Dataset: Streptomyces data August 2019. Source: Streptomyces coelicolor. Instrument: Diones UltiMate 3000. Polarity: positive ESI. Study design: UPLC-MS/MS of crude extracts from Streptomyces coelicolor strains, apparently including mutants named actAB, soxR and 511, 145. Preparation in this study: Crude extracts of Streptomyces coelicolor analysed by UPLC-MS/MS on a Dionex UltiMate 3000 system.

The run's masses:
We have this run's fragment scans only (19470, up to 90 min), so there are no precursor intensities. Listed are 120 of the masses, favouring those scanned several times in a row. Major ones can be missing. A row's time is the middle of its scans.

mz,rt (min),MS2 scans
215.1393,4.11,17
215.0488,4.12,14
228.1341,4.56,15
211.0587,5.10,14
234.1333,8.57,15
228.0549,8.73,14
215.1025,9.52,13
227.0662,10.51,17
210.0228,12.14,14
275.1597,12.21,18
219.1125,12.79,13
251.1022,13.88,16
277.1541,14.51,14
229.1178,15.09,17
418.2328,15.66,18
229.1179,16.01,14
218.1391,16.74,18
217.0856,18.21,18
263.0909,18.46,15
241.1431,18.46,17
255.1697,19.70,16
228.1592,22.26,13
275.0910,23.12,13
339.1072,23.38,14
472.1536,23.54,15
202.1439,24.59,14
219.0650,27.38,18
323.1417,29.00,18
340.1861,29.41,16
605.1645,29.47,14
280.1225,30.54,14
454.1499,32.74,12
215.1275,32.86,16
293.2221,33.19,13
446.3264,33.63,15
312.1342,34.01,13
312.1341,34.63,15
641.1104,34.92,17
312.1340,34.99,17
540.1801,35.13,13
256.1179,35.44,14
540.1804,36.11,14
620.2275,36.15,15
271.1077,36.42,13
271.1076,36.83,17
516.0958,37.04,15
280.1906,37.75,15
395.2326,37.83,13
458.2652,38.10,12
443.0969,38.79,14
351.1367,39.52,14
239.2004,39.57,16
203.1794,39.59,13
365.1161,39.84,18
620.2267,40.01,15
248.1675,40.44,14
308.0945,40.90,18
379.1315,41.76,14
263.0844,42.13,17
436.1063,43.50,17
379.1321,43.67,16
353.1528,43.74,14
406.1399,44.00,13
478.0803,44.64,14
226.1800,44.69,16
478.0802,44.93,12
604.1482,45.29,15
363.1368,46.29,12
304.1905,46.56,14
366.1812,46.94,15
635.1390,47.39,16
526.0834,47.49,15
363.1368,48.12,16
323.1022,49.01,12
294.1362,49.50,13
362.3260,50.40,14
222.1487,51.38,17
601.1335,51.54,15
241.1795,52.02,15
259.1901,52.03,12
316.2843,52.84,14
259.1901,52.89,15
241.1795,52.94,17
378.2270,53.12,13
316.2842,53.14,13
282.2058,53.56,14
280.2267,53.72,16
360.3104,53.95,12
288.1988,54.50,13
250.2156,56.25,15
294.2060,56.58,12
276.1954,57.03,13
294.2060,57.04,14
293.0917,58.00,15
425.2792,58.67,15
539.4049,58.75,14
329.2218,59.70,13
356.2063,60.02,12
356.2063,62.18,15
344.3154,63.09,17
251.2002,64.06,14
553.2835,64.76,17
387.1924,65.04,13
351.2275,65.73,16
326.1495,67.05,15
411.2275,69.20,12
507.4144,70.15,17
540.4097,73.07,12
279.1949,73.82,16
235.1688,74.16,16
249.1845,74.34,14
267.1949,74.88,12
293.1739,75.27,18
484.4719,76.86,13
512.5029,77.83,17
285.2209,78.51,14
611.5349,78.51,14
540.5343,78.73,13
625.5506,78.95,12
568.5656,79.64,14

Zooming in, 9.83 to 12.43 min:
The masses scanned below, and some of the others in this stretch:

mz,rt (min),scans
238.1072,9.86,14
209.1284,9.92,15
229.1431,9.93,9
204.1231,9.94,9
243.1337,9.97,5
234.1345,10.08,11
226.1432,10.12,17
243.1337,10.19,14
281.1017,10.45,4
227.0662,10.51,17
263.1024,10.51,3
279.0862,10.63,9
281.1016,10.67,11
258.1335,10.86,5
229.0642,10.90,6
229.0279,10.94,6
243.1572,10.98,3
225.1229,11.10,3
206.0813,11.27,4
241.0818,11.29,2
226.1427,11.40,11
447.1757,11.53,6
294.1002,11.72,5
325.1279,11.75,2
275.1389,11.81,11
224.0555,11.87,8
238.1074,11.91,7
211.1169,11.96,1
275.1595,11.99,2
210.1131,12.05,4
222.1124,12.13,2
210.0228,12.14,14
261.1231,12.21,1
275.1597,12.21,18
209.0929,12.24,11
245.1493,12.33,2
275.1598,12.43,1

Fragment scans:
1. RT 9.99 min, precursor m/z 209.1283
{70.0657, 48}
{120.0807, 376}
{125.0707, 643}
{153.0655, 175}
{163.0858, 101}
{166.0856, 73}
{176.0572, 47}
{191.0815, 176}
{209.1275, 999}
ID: The ion is C11H17N2O2+. Confidence 0.99.
Peaks: 70.0657: C4H8N+; 120.0807: C8H10N+ loss of C3H7NO2; 125.0707: C6H9N2O+ loss of C5H8O; 153.0655: C7H9N2O2+ loss of C4H8; 163.0858: C9H11N2O+ loss of C2H6O; 166.0856: C9H12NO2+ loss of C2H5N; 209.1275: C11H17N2O2+ precursor

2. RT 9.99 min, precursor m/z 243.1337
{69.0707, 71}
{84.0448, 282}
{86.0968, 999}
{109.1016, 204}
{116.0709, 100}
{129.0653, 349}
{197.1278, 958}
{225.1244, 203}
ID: Ion C11H19N2O4+, likely [M+H]+ of C11H18N2O4; structure open. Confidence 0.83. Likely class: Carboxylic acids and derivatives.
Possible structures for C11H18N2O4 [M+H]+ (probability): 3-(5-butan-2-yl-3,6-dioxopiperazin-2-yl)propanoic acid, CCC(C)C1NC(=O)C(CCC(=O)O)NC1=O, p=7%; PyroglutamylIsoleucine, CCC(C)C(NC(=O)C1CCC(=O)N1)C(=O)O, p=6%; Pyroglutamylleucine, CC(C)CC(NC(=O)C1CCC(=O)N1)C(=O)O, p=5%; something else, p=82%
Peaks: 69.0707: C5H9+; 84.0448: C4H6NO+; 86.0968: C5H12N+; 109.1016: C8H13+; 116.0709: C5H10NO2+; 129.0653: C5H9N2O2+; 197.1278: C10H17N2O2+ loss of CH2O2

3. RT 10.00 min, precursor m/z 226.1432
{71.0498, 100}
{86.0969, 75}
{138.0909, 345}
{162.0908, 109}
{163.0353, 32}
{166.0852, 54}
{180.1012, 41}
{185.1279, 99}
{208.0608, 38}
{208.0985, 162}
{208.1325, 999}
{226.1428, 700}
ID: Ion C12H20NO3+, likely [M+H]+ of C12H19NO3; structure open. Confidence 0.95.
Peaks: 71.0498: C4H7O+; 86.0969: C5H12N+; 138.0909: C8H12NO+ loss of C4H8O2; 162.0908: C10H12NO+; 166.0852: C9H12NO2+ loss of C3H8O; 180.1012: C10H14NO2+ loss of C2H6O; 208.1325: C12H18NO2+ loss of H2O; 226.1428: C12H20NO3+ precursor

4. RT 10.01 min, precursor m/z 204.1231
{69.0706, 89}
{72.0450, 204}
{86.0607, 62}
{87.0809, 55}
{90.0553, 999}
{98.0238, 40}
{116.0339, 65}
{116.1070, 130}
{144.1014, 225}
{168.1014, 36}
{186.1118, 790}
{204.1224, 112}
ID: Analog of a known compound (CCCCC(=O)NCCC(=O)O); mass difference +30.0106, +CH2O. (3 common, 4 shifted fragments) That gives C9H17NO4 ([M+H]+). The formula is firmer than the structure.
Peaks: 72.0450: C3H6NO+; 87.0809: C5H11O+; 90.0553: C3H8NO2+; 144.1014: C7H14NO2+ loss of C2H4O2; 186.1118: C9H16NO3+ loss of H2O; 204.1224: C9H18NO4+ precursor

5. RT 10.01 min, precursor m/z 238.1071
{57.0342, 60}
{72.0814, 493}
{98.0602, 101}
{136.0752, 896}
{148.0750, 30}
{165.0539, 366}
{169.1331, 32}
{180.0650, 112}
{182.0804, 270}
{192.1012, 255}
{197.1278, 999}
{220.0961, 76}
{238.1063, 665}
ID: Ion C12H16NO4+, likely [M+H]+ of C12H15NO4; structure open. Confidence 0.97. Likely class: Carboxylic acids and derivatives.
Possible structures for C12H15NO4 [M+H]+ (probability): 3-(4-hydroxyphenyl)-2-(propanoylamino)propanoic acid, CCC(=O)NC(Cc1ccc(O)cc1)C(=O)O, p=20%; something else, p=80%
Peaks: 57.0342: C3H5O+; 72.0814: C4H10N+; 98.0602: C5H8NO+; 136.0752: C8H10NO+; 165.0539: C9H9O3+ loss of C3H7NO; 180.0650: C9H10NO3+ loss of C3H6O; 182.0804: C9H12NO3+ loss of C3H4O; 192.1012: C11H14NO2+ loss of CH2O2; 220.0961: C12H14NO3+ loss of H2O; 238.1063: C12H16NO4+ precursor

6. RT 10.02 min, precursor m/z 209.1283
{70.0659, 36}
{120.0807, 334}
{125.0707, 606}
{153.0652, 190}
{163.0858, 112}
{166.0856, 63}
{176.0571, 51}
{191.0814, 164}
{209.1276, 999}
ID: The ion is C11H17N2O2+. Confidence 0.99.
Peaks: 70.0659: C4H8N+; 120.0807: C8H10N+ loss of C3H7NO2; 125.0707: C6H9N2O+ loss of C5H8O; 153.0652: C7H9N2O2+ loss of C4H8; 163.0858: C9H11N2O+ loss of C2H6O; 166.0856: C9H12NO2+ loss of C2H5N; 209.1276: C11H17N2O2+ precursor

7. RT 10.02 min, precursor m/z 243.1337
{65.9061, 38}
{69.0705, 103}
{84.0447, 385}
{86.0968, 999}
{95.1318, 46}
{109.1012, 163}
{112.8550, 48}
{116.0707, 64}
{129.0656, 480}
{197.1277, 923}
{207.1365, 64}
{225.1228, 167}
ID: Ion C11H19N2O4+, likely [M+H]+ of C11H18N2O4; structure open. Confidence 0.83. Likely class: Carboxylic acids and derivatives.
Possible structures for C11H18N2O4 [M+H]+ (probability): 3-(5-butan-2-yl-3,6-dioxopiperazin-2-yl)propanoic acid, CCC(C)C1NC(=O)C(CCC(=O)O)NC1=O, p=7%; PyroglutamylIsoleucine, CCC(C)C(NC(=O)C1CCC(=O)N1)C(=O)O, p=6%; Pyroglutamylleucine, CC(C)CC(NC(=O)C1CCC(=O)N1)C(=O)O, p=5%; something else, p=82%
Peaks: 69.0705: C5H9+; 84.0447: C4H6NO+; 86.0968: C5H12N+; 109.1012: C8H13+; 116.0707: C5H10NO2+; 129.0656: C5H9N2O2+; 197.1277: C10H17N2O2+ loss of CH2O2; 225.1228: C11H17N2O3+ loss of H2O

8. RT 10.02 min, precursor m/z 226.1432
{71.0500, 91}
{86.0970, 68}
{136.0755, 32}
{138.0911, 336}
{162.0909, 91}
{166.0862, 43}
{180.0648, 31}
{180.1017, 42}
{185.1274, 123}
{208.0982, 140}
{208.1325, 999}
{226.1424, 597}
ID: Ion C12H20NO3+, likely [M+H]+ of C12H19NO3; structure open. Confidence 0.95.
Peaks: 71.0500: C4H7O+; 86.0970: C5H12N+; 138.0911: C8H12NO+ loss of C4H8O2; 162.0909: C10H12NO+; 166.0862: C9H12NO2+ loss of C3H8O; 180.1017: C10H14NO2+ loss of C2H6O; 208.1325: C12H18NO2+ loss of H2O; 226.1424: C12H20NO3+ precursor

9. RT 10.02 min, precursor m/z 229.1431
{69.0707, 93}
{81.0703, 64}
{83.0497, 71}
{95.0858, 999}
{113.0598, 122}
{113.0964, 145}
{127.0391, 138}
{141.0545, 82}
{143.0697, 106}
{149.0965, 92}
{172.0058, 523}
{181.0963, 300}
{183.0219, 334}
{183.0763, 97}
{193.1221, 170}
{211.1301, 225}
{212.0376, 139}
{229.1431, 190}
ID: Ion C12H21O4+, likely [M+H]+ of C12H20O4; structure open. Confidence 0.96.
Peaks: 69.0707: C5H9+; 81.0703: C6H9+; 83.0497: C5H7O+; 95.0858: C7H11+; 113.0598: C6H9O2+; 113.0964: C7H13O+; 127.0391: C6H7O3+; 141.0545: C7H9O3+ loss of C5H12O; 143.0697: C7H11O3+ loss of C5H10O; 149.0965: C10H13O+; 193.1221: C12H17O2+ loss of 2 H2O; 229.1431: C12H21O4+ precursor

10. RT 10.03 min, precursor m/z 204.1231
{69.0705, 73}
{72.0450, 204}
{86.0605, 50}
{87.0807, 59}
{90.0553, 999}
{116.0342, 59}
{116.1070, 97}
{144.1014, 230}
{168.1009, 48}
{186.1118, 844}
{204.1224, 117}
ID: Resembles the [M+H]+ spectrum of 3-aminopropanoic acid heptanoyl chloride (CCCCCCC(=O)NCCC(=O)O, m/z 202.1438); the precursor differs by +O -CH2. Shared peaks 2, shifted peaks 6. So [M+H]+ of C9H17NO4. Treat the relationship as a lead only.
Peaks: 72.0450: C3H6NO+; 87.0807: C5H11O+; 90.0553: C3H8NO2+; 144.1014: C7H14NO2+ loss of C2H4O2; 186.1118: C9H16NO3+ loss of H2O; 204.1224: C9H18NO4+ precursor

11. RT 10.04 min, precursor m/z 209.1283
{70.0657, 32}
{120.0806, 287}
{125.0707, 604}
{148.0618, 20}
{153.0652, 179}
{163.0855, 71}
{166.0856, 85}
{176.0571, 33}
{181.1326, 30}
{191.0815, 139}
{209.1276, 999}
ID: The ion is C11H17N2O2+. Confidence 0.99.
Peaks: 70.0657: C4H8N+; 120.0806: C8H10N+ loss of C3H7NO2; 125.0707: C6H9N2O+ loss of C5H8O; 153.0652: C7H9N2O2+ loss of C4H8; 163.0855: C9H11N2O+ loss of C2H6O; 166.0856: C9H12NO2+ loss of C2H5N; 181.1326: C10H17N2O+ loss of CO; 209.1276: C11H17N2O2+ precursor

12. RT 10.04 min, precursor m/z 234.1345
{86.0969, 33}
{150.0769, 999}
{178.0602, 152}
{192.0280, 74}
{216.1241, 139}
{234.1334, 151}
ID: Ion formula probably C11H16N5O+. Confidence 0.58.
Peaks: 150.0769: C6H8N5+ loss of C5H8O; 216.1241: C11H14N5+ loss of H2O; 234.1334: C11H16N5O+ precursor

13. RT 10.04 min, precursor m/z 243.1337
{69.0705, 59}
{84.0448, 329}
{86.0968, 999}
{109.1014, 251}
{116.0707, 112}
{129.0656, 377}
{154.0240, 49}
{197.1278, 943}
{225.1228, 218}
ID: Ion C11H19N2O4+, likely [M+H]+ of C11H18N2O4; structure open. Confidence 0.83. Likely class: Carboxylic acids and derivatives.
Possible structures for C11H18N2O4 [M+H]+ (probability): 3-(5-butan-2-yl-3,6-dioxopiperazin-2-yl)propanoic acid, CCC(C)C1NC(=O)C(CCC(=O)O)NC1=O, p=7%; PyroglutamylIsoleucine, CCC(C)C(NC(=O)C1CCC(=O)N1)C(=O)O, p=6%; Pyroglutamylleucine, CC(C)CC(NC(=O)C1CCC(=O)N1)C(=O)O, p=5%; something else, p=82%
Peaks: 69.0705: C5H9+; 84.0448: C4H6NO+; 86.0968: C5H12N+; 109.1014: C8H13+; 116.0707: C5H10NO2+; 129.0656: C5H9N2O2+; 197.1278: C10H17N2O2+ loss of CH2O2; 225.1228: C11H17N2O3+ loss of H2O

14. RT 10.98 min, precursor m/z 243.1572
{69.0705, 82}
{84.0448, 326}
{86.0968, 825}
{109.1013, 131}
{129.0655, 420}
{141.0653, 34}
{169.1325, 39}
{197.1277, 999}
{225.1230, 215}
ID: Fragments with one fitting formula: 86.0968 C5H12N+. Often a marker: 86.0968 (leucine or isoleucine immonium); isomers are possible.

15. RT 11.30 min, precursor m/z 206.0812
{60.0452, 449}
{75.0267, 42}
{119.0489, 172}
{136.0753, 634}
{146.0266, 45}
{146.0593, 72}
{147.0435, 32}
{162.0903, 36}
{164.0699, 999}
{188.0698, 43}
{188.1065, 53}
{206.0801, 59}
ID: The ion is C11H12NO3+. Confidence 1.00.
Peaks: 60.0452: C2H6NO+; 119.0489: C8H7O+ loss of C3H5NO2; 136.0753: C8H10NO+ loss of C3H2O2; 146.0593: C9H8NO+ loss of C2H4O2; 164.0699: C9H10NO2+ loss of C2H2O; 188.0698: C11H10NO2+ loss of H2O; 206.0801: C11H12NO3+ precursor

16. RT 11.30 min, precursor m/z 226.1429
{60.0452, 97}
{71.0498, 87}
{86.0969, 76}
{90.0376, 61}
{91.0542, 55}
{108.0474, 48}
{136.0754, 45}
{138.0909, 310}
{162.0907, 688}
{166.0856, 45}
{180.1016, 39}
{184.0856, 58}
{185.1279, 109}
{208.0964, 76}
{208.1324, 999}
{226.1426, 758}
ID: Ion C12H20NO3+, likely [M+H]+ of C12H19NO3; structure open. Confidence 0.90.
Peaks: 60.0452: C2H6NO+; 71.0498: C4H7O+; 86.0969: C5H12N+; 91.0542: C7H7+; 136.0754: C8H10NO+ loss of C4H10O2; 138.0909: C8H12NO+ loss of C4H8O2; 162.0907: C10H12NO+; 166.0856: C9H12NO2+ loss of C3H8O; 208.1324: C12H18NO2+ loss of H2O; 226.1426: C12H20NO3+ precursor

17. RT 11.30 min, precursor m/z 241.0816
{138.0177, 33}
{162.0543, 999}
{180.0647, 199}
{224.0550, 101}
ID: The ion is C10H13N2O5+. Confidence 1.00.
Peaks: 162.0543: C9H8NO2+ loss of CH5NO3; 180.0647: C9H10NO3+ loss of CH3NO2; 224.0550: C10H10NO5+ loss of NH3

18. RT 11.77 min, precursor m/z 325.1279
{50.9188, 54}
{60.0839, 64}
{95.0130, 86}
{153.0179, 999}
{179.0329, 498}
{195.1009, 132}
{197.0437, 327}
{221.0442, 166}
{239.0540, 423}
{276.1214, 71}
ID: Ion C16H21O7+, likely [M+H]+ of C16H20O7; structure open. Confidence 0.85.
Peaks: 95.0130: C5H3O2+; 153.0179: C7H5O4+; 179.0329: C9H7O4+; 195.1009: C11H15O3+; 197.0437: C9H9O5+; 221.0442: C11H9O5+; 239.0540: C11H11O6+ loss of C5H10O

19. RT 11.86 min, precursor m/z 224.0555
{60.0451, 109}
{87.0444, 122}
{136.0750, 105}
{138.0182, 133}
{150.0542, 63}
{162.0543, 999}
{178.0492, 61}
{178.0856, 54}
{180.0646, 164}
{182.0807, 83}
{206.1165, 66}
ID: Ion C10H10NO5+, likely [M+H]+ of C10H9NO5; structure open. Confidence 0.87.
Peaks: 60.0451: C2H6NO+; 87.0444: C4H7O2+; 136.0750: C8H10NO+ loss of C2O4; 138.0182: C6H4NO3+ loss of C4H6O2; 150.0542: C8H8NO2+ loss of C2H2O3; 162.0543: C9H8NO2+ loss of CH2O3; 178.0492: C9H8NO3+ loss of CH2O2; 180.0646: C9H10NO3+ loss of CO2

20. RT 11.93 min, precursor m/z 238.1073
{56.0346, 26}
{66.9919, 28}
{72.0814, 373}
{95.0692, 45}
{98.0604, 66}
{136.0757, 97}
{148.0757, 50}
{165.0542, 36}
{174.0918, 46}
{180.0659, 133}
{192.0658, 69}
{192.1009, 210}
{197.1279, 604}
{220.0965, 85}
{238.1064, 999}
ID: Ion C12H16NO4+, likely [M+H]+ of C12H15NO4; structure open. Confidence 0.78.
Peaks: 72.0814: C4H10N+; 98.0604: C5H8NO+; 136.0757: C8H10NO+; 148.0757: C9H10NO+ loss of C3H6O3; 165.0542: C9H9O3+ loss of C3H7NO; 174.0918: C11H12NO+ loss of CH2O2 + H2O; 180.0659: C9H10NO3+ loss of C3H6O; 192.0658: C10H10NO3+ loss of C2H6O; 192.1009: C11H14NO2+ loss of CH2O2; 220.0965: C12H14NO3+ loss of H2O; 238.1064: C12H16NO4+ precursor

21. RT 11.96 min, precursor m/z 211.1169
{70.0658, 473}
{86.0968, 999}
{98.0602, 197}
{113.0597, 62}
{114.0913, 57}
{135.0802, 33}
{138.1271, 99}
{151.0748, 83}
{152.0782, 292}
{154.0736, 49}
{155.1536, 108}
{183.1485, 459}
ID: Fragments with one fitting formula: 98.0602 C5H8NO+, 86.0968 C5H12N+, 70.0658 C4H8N+. Often a marker: 86.0968 (leucine or isoleucine immonium), 70.0658 (proline immonium); isomers are possible.

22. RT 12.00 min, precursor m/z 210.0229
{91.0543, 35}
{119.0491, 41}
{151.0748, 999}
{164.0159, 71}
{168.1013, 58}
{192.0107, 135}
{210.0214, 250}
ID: Ion C9H8NO3S+, likely [M+H]+ of C9H7NO3S; structure open. Much of the strong signal is not assigned to this ion.

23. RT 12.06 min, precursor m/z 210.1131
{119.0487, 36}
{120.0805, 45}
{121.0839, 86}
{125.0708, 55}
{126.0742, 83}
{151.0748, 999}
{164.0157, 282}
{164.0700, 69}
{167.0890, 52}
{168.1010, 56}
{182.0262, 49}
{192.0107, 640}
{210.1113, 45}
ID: Ion formula probably C11H16NO3+. A better scan would help confirm this. Confidence 0.89.
Peaks: 120.0805: C8H10N+ loss of C3H6O3; 151.0748: C9H11O2+ loss of C2H5NO; 164.0700: C9H10NO2+ loss of C2H6O; 168.1010: C9H14NO2+ loss of C2H2O; 210.1113: C11H16NO3+ precursor

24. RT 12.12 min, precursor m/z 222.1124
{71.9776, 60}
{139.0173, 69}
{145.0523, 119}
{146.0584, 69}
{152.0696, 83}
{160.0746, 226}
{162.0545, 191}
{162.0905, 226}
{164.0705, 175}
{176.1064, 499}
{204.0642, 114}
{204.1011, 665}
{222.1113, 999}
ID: Ion C12H16NO3+, likely [M+H]+ of C12H15NO3; structure open. Confidence 0.91.
Peaks: 145.0523: C9H7NO+•; 152.0696: C8H10NO2+ loss of C4H6O; 160.0746: C10H10NO+ loss of C2H6O2; 162.0545: C9H8NO2+ loss of C3H8O; 162.0905: C10H12NO+ loss of C2H4O2; 164.0705: C9H10NO2+ loss of C3H6O; 176.1064: C11H14NO+ loss of CH2O2; 204.1011: C12H14NO2+ loss of H2O; 222.1113: C12H16NO3+ precursor

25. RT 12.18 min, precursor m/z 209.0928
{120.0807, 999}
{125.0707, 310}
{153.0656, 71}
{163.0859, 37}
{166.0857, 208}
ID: [M+H]+ of C10H12N2O3; best candidate, uncertain: N-carbamoylphenylalanine, NC(=O)NC(Cc1ccccc1)C(=O)O. Confidence 0.69. Likely class: Carboxylic acids and derivatives.
Possible structures for C10H12N2O3 [M+H]+ (probability): N-carbamoylphenylalanine, NC(=O)NC(Cc1ccccc1)C(=O)O, p=69%; something else, p=31%
Peaks: 120.0807: C8H10N+ loss of C2H3NO3; 125.0707: C6H9N2O+ loss of C4H4O2; 153.0656: C7H9N2O2+ loss of C3H4O; 166.0857: C9H12NO2+ loss of HNCO

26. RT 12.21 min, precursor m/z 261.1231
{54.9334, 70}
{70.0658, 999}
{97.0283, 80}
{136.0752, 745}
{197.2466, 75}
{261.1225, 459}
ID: [M+H]+ of C14H16N2O3; probably cyclo(tyrosyl-prolyl), O=C1NC(Cc2ccc(O)cc2)C(=O)N2CCCC12 or a near isomer. Confidence 0.80. Likely class: Carboxylic acids and derivatives.
Possible structures for C14H16N2O3 [M+H]+ (probability): cyclo(tyrosyl-prolyl), O=C1NC(Cc2ccc(O)cc2)C(=O)N2CCCC12, p=49%; something else, p=51%
Peaks: 70.0658: C4H8N+; 97.0283: C5H5O2+; 136.0752: C8H10NO+; 261.1225: C14H17N2O3+ precursor

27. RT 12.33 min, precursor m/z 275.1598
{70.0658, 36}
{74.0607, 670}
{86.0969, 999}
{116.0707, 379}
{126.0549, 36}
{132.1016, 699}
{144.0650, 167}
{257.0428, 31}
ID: Ion C12H23N2O5+, likely [M+H]+ of C12H22N2O5; structure open. Confidence 1.00. Likely class: Carboxylic acids and derivatives.
Peaks: 74.0607: C3H8NO+; 86.0969: C5H12N+; 116.0707: C5H10NO2+; 132.1016: C6H14NO2+; 144.0650: C6H10NO3+

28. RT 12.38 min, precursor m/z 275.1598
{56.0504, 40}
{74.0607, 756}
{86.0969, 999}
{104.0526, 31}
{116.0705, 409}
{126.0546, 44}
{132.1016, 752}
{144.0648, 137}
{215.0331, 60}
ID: Ion C12H23N2O5+, likely [M+H]+ of C12H22N2O5; structure open. Confidence 1.00. Likely class: Carboxylic acids and derivatives.
Peaks: 56.0504: C3H6N+; 74.0607: C3H8NO+; 86.0969: C5H12N+; 116.0705: C5H10NO2+; 126.0546: C6H8NO2+; 132.1016: C6H14NO2+; 144.0648: C6H10NO3+

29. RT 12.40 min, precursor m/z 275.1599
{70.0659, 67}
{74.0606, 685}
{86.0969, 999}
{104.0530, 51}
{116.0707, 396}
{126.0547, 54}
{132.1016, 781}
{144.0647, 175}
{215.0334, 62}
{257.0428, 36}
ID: Ion C12H23N2O5+, likely [M+H]+ of C12H22N2O5; structure open. Confidence 1.00. Likely class: Carboxylic acids and derivatives.
Peaks: 70.0659: C4H8N+; 74.0606: C3H8NO+; 86.0969: C5H12N+; 116.0707: C5H10NO2+; 126.0547: C6H8NO2+; 132.1016: C6H14NO2+; 144.0647: C6H10NO3+

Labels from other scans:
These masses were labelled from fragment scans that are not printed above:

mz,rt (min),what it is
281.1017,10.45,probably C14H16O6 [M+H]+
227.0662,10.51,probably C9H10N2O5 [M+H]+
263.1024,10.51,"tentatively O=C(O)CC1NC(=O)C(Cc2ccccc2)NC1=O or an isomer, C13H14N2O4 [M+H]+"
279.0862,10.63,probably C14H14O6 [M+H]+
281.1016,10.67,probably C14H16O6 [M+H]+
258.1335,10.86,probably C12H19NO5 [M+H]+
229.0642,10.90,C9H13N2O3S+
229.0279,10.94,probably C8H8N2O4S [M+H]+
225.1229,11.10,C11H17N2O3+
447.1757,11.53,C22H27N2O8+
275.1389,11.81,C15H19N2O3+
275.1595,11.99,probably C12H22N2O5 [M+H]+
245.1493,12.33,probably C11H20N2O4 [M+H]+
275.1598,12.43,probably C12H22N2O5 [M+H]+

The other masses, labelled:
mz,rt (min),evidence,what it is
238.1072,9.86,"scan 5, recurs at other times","probably C12H15NO4 [M+H]+ (perhaps background, or a peak's tail)"
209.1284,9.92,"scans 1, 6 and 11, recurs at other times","C11H17N2O2+ (perhaps background, or a peak's tail)"
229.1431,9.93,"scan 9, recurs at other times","probably C12H20O4 [M+H]+ (perhaps background, or a peak's tail)"
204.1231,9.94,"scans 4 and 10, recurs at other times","probably C9H17NO4 [M+H]+ (perhaps background, or a peak's tail)"
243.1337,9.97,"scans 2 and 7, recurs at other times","probably C11H18N2O4 [M+H]+ (perhaps background, or a peak's tail)"
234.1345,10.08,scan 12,tentatively C11H16N5O+
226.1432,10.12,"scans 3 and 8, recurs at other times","probably C12H19NO3 [M+H]+ (perhaps background, or a peak's tail)"
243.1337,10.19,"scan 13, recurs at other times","probably C11H18N2O4 [M+H]+ (perhaps background, or a peak's tail)"
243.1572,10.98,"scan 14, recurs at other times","unassigned (perhaps background, or a peak's tail)"
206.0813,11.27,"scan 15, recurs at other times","C11H12NO3+ (perhaps background, or a peak's tail)"
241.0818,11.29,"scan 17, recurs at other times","C10H13N2O5+ (perhaps background, or a peak's tail)"
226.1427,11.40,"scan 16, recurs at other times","probably C12H19NO3 [M+H]+ (perhaps background, or a peak's tail)"
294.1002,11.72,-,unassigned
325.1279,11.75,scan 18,probably C16H20O7 [M+H]+
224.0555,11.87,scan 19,probably C10H9NO5 [M+H]+
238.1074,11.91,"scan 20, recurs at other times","probably C12H15NO4 [M+H]+ (perhaps background, or a peak's tail)"
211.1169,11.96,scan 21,unassigned
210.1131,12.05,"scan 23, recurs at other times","tentatively C11H16NO3+ (perhaps background, or a peak's tail)"
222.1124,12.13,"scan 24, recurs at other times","probably C12H15NO3 [M+H]+ (perhaps background, or a peak's tail)"
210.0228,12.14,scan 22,probably C9H7NO3S [M+H]+ (the spectrum may be mixed)
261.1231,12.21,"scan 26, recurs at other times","likely cyclo(tyrosyl-prolyl) or an isomer, C14H16N2O3 [M+H]+ (perhaps background, or a peak's tail)"
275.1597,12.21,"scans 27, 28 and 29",probably C12H22N2O5 [M+H]+
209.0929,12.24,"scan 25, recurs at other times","tentatively N-carbamoylphenylalanine, C10H12N2O3 [M+H]+ (perhaps background, or a peak's tail)"